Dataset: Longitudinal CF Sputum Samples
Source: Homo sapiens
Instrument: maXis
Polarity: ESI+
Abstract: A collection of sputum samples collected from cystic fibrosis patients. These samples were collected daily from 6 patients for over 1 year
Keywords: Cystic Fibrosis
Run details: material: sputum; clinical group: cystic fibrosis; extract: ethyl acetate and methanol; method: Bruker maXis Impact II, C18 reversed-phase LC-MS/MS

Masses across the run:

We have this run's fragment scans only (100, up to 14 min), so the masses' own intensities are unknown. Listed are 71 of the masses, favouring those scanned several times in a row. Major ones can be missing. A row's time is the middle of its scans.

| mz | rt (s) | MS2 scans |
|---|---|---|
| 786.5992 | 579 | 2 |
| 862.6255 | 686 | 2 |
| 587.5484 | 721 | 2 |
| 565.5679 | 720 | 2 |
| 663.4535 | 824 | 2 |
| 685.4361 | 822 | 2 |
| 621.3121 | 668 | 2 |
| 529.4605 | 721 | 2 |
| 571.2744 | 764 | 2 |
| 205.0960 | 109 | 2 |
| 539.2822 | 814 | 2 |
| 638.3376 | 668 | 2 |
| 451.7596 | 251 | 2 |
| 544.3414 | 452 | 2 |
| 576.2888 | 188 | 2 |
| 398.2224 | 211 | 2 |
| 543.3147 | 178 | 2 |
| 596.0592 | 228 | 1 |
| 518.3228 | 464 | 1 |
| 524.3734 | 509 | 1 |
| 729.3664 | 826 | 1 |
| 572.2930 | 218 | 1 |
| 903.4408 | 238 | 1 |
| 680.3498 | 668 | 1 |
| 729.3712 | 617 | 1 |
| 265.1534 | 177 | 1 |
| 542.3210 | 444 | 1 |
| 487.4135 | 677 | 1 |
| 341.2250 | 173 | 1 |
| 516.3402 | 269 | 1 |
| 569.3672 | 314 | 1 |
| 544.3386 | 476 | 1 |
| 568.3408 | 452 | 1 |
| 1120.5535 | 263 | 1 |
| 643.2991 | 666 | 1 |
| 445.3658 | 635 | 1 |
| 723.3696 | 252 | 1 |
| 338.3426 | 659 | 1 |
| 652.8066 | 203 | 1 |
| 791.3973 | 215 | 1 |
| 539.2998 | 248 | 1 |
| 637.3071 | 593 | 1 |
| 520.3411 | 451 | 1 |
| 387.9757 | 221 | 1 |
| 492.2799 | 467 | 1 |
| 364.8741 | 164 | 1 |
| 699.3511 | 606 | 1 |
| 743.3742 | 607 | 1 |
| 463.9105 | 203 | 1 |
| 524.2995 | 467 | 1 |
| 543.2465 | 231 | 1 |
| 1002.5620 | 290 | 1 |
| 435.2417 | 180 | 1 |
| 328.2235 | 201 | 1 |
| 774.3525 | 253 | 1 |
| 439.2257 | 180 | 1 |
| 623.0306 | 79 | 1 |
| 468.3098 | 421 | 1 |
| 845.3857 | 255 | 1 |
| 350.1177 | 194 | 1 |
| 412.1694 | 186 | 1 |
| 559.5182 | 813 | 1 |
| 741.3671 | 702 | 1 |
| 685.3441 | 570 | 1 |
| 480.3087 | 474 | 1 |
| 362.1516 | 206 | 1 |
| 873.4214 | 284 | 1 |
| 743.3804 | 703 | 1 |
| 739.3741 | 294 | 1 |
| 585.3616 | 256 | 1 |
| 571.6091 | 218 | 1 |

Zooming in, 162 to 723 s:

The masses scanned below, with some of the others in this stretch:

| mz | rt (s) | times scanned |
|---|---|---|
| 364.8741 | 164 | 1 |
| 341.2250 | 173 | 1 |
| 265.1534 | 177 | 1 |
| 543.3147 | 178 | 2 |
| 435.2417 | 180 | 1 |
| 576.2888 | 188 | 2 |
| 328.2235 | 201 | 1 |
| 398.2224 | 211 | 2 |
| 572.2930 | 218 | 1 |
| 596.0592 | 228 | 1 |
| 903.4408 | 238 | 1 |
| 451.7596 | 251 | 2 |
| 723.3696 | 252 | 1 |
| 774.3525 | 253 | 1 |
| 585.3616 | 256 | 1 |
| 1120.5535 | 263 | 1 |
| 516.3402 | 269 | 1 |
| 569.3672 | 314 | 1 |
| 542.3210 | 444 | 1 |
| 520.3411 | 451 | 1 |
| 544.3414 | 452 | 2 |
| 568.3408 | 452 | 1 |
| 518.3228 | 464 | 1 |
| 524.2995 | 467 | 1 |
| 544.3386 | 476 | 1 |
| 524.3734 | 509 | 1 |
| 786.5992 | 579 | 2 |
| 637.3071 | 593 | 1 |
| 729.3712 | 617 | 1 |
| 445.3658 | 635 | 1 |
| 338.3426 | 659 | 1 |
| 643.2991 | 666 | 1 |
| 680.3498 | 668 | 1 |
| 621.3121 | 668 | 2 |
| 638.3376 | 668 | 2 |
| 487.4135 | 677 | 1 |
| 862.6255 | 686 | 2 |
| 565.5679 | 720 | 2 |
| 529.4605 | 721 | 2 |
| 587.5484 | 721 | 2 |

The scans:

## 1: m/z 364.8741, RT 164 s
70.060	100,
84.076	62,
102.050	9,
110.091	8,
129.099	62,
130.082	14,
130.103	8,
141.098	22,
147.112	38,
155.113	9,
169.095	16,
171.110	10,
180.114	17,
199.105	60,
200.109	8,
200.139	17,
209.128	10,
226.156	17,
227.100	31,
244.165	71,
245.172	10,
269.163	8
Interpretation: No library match. No confident formula.

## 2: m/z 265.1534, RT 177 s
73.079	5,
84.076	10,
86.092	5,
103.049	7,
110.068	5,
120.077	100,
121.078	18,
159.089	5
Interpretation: Likely Phenylalanylvaline, CC(C)C(NC(=O)C(N)Cc1ccccc1)C(=O)O or a close isomer (C14H20N2O3, [M+H]+). Estimated probability 0.88. Class: Carboxylic acids and derivatives.
Peaks:
  103.049 C3H7N2O2+ (loss of C11H14O)

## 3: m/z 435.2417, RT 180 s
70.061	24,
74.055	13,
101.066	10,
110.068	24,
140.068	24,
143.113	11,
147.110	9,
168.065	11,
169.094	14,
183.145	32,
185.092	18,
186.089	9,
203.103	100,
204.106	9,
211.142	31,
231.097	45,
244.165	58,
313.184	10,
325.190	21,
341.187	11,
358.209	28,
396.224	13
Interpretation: Likely magnesium adduct ion: MgC15H38N3O8Na+. Estimated probability 0.59.

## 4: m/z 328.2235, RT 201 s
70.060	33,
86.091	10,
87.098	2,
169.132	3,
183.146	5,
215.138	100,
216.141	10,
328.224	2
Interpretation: [M+H]+ of C16H29N3O4; a weak lead is Ile-Pro-Val, CCC(C)C(N)C(=O)N1CCCC1C(=O)NC(C(=O)O)C(C)C or something close to it. Estimated probability 0.52.
Peaks:
  328.224 C16H30N3O4+ (precursor)
  215.138 C10H19N2O3+ (loss of C6H11NO)
Chance of each structure for C16H29N3O4 [M+H]+:
  Ile-Pro-Val, CCC(C)C(N)C(=O)N1CCCC1C(=O)NC(C(=O)O)C(C)C 0.27
  Leu-Pro-Val, CC(C)CC(N)C(=O)N1CCCC1C(=O)NC(C(=O)O)C(C)C 0.13
  something else 0.60

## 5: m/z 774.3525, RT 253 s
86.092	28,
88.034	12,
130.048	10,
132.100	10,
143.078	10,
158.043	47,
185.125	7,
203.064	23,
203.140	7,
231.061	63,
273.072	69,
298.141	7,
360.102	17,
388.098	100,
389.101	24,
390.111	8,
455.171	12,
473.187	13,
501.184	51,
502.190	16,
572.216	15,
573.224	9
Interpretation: Tentative composition C32H52N7O15+. Estimated probability 0.55.
Peaks:
  203.140 C9H19N2O3+
  158.043 C6H8NO4+

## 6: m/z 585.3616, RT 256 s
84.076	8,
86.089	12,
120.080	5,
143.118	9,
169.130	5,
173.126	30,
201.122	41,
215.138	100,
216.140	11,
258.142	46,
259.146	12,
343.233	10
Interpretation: Likely formula C27H48N6O8 ([M+H]+, ion C27H49N6O8+). Estimated probability 0.90. Class: Polypeptides. A better scan would help confirm this.
Peaks:
  343.233 C16H31N4O4+
  215.138 C10H19N2O3+
  201.122 C9H17N2O3+
  143.118 C7H15N2O+
  120.080 C8H10N+

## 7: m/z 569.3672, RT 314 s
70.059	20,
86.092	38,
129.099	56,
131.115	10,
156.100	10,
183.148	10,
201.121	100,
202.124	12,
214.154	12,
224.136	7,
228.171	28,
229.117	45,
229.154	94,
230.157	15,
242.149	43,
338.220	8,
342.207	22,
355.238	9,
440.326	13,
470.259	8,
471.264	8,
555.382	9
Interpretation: Tentative composition C27H49N6O7+. Estimated probability 0.71.
Peaks:
  470.259 C21H36N5O7+ (loss of C6H13N)
  338.220 C16H28N5O3+
  242.149 C11H20N3O3+
  229.154 C11H21N2O3+
  228.171 C11H22N3O2+
  214.154 C10H20N3O2+
  183.148 C10H19N2O+

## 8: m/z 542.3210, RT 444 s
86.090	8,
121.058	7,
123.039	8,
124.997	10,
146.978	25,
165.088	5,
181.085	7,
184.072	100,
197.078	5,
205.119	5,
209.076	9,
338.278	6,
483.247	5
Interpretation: Tentative composition C26H50NNaO7P+. Estimated probability 0.87. Class: Glycerophospholipids.
Peaks:
  483.247 C23H41NaO7P+ (loss of C3H9N)
  205.119 C11H18NaO2+
  197.078 C8H14NaO4+
  181.085 C10H13O3+
  165.088 C8H14NaO2+

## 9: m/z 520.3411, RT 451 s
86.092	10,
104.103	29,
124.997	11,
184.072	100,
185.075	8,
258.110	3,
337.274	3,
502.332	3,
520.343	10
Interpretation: Likely formula C26H50NO7P ([M+H]+, ion C26H51NO7P+). Estimated probability 0.98. Class: Glycerophospholipids.
Peaks:
  520.343 C26H51NO7P+ (precursor)
  184.072 C5H15NO4P+

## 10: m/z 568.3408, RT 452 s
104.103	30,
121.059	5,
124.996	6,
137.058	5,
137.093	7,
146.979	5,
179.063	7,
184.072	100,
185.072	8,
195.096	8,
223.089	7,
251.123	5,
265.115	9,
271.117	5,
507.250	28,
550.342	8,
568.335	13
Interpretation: Probably LPC 22:6, C30H50NO7P, as [M+H]+. Estimated probability 0.79.
Peaks:
  568.335 C30H51NO7P+ (precursor)
  184.072 C5H15NO4P+
  137.058 C8H9O2+

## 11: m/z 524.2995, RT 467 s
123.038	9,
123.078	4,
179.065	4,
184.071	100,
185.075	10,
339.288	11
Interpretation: A weak lead: PC 16:1;O, C24H46NO9P, [M+H]+. Estimated probability 0.66.
Peaks:
  339.288 C21H39O3+ (loss of C3H8NO6P)
  184.071 C5H15NO4P+

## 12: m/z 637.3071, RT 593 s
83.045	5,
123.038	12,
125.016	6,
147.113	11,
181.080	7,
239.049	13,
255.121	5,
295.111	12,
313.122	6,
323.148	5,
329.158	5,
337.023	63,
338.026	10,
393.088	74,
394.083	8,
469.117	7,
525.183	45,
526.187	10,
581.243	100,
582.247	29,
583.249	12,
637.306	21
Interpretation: Tentative composition C33H51O8P2+. Estimated probability 0.58.
Peaks:
  637.306 C33H51O8P2+ (precursor)
  581.243 C29H43O8P2+ (loss of C4H8)
  525.183 C25H35O8P2+ (loss of C8H16)
  469.117 C21H27O8P2+ (loss of C12H24)
  393.088 C15H23O8P2+
  255.121 C13H19O5+
Chance of each structure for C33H50O8P2 [M+H]+:
  CC(C)(C)c1ccc(OP2(=O)OCC3(CO2)COP(=O)(Oc2ccc(C(C)(C)C)cc2C(C)(C)C)OC3)c(C(C)(C)C)c1 0.43
  something else 0.57

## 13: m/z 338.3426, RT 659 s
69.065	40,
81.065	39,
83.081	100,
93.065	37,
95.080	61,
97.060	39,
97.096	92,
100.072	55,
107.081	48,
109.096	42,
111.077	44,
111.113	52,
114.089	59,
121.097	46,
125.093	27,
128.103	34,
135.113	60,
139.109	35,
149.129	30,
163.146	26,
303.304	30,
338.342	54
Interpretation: Tentative composition C22H44NO+. Some main peaks are unassigned, so the spectrum may be mixed.

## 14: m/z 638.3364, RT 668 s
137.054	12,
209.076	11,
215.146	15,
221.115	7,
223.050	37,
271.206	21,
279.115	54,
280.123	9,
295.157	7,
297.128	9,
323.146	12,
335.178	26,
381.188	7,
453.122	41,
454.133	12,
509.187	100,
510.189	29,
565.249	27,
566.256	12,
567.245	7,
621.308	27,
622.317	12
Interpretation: Likely formula C33H50O7P2 ([M+NH4]+, ion C33H54NO7P2+). Estimated probability 0.78.
Peaks:
  621.308 C33H51O7P2+ (loss of NH3)
  565.249 C29H43O7P2+ (loss of C4H11N)
  509.187 C25H35O7P2+ (loss of C8H19N)
  453.122 C21H27O7P2+ (loss of C12H27N)
  297.128 C22H17O+
  295.157 C13H29O3P2+
  271.206 C19H27O+
Chance of each structure for C33H50O7P2 [M+NH4]+:
  CC(C)(C)c1ccc(OP2OCC3(CO2)COP(=O)(Oc2ccc(C(C)(C)C)cc2C(C)(C)C)OC3)c(C(C)(C)C)c1 0.54
  something else 0.46

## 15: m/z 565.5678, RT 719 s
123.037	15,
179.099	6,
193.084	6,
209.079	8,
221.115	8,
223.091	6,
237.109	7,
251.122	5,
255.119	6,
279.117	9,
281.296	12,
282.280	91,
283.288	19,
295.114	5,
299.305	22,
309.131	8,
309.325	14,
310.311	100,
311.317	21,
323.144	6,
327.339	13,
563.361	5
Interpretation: Tentative composition C36H73N2O2+. A better scan would help confirm this. Estimated probability 0.77.
Peaks:
  327.339 C20H43N2O+
  310.311 C20H40NO+
  309.325 C20H41N2+
  299.305 C18H39N2O+
  282.280 C18H36NO+
  281.296 C18H37N2+
Chance of each structure for C36H72N2O2 [M+H]+:
  N-[2-(hexadecanoylamino)ethyl]octadecanamide, CCCCCCCCCCCCCCCCCC(=O)NCCNC(=O)CCCCCCCCCCCCCCC 0.14
  N-[4-(hexadecanoylamino)butyl]hexadecanamide, CCCCCCCCCCCCCCCC(=O)NCCCCNC(=O)CCCCCCCCCCCCCCC 0.07
  something else 0.79

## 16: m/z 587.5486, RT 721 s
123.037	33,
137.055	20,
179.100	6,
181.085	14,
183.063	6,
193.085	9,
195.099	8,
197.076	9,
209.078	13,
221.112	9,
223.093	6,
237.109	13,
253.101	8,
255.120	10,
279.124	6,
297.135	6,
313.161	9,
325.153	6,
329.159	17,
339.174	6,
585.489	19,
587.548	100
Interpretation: Tentative composition C36H72N2NaO2+. Another ion of the same compound would help confirm this. Some main peaks are unassigned, so the spectrum may be mixed.

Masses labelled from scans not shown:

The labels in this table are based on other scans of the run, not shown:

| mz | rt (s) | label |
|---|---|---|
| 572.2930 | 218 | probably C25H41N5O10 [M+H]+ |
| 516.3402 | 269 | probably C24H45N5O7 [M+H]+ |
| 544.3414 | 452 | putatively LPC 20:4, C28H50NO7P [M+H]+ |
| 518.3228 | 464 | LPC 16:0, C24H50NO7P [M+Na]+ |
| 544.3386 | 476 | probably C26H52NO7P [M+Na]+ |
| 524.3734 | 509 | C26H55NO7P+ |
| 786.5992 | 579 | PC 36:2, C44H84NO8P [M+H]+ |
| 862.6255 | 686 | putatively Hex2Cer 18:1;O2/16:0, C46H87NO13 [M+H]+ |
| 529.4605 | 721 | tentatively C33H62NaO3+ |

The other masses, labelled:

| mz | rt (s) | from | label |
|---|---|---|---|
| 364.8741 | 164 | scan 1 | unknown |
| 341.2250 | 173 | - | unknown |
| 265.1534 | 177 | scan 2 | likely Phenylalanylvaline or an isomer, C14H20N2O3 [M+H]+ |
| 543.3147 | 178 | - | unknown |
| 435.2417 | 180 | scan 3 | probably a magnesium adduct ion |
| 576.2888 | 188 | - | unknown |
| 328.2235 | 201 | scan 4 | tentatively Ile-Pro-Val or an isomer, C16H29N3O4 [M+H]+ |
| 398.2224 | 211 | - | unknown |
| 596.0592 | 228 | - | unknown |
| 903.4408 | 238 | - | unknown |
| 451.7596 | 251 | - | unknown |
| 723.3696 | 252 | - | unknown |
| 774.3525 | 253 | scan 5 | tentatively C32H52N7O15+ |
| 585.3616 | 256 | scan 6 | probably C27H48N6O8 [M+H]+ |
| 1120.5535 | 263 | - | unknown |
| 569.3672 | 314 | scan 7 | tentatively C27H49N6O7+ |
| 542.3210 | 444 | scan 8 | tentatively C26H50NNaO7P+ |
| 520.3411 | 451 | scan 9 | probably C26H50NO7P [M+H]+ |
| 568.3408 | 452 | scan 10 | likely LPC 22:6, C30H50NO7P [M+H]+ |
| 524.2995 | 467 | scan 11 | tentatively PC 16:1;O, C24H46NO9P [M+H]+ |
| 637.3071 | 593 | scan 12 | tentatively C33H51O8P2+ |
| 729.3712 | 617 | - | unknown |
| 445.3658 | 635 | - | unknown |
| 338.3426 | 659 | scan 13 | tentatively C22H44NO+ (the spectrum may be mixed) |
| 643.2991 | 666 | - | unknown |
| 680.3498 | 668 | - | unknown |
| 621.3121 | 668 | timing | probably [M+H]+ of the molecule that gives 638.3376 (C33H50O7P2) |
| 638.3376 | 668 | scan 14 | probably C33H50O7P2 [M+NH4]+ |
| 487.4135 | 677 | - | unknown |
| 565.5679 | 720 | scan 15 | tentatively C36H73N2O2+ |
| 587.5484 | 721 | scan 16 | tentatively C36H72N2NaO2+ (the spectrum may be mixed) |

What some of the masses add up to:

- At 668 s, 2 masses probably come from one molecule, C33H50O7P2: 638.3376 [M+NH4]+ and 621.3121 [M+H]+.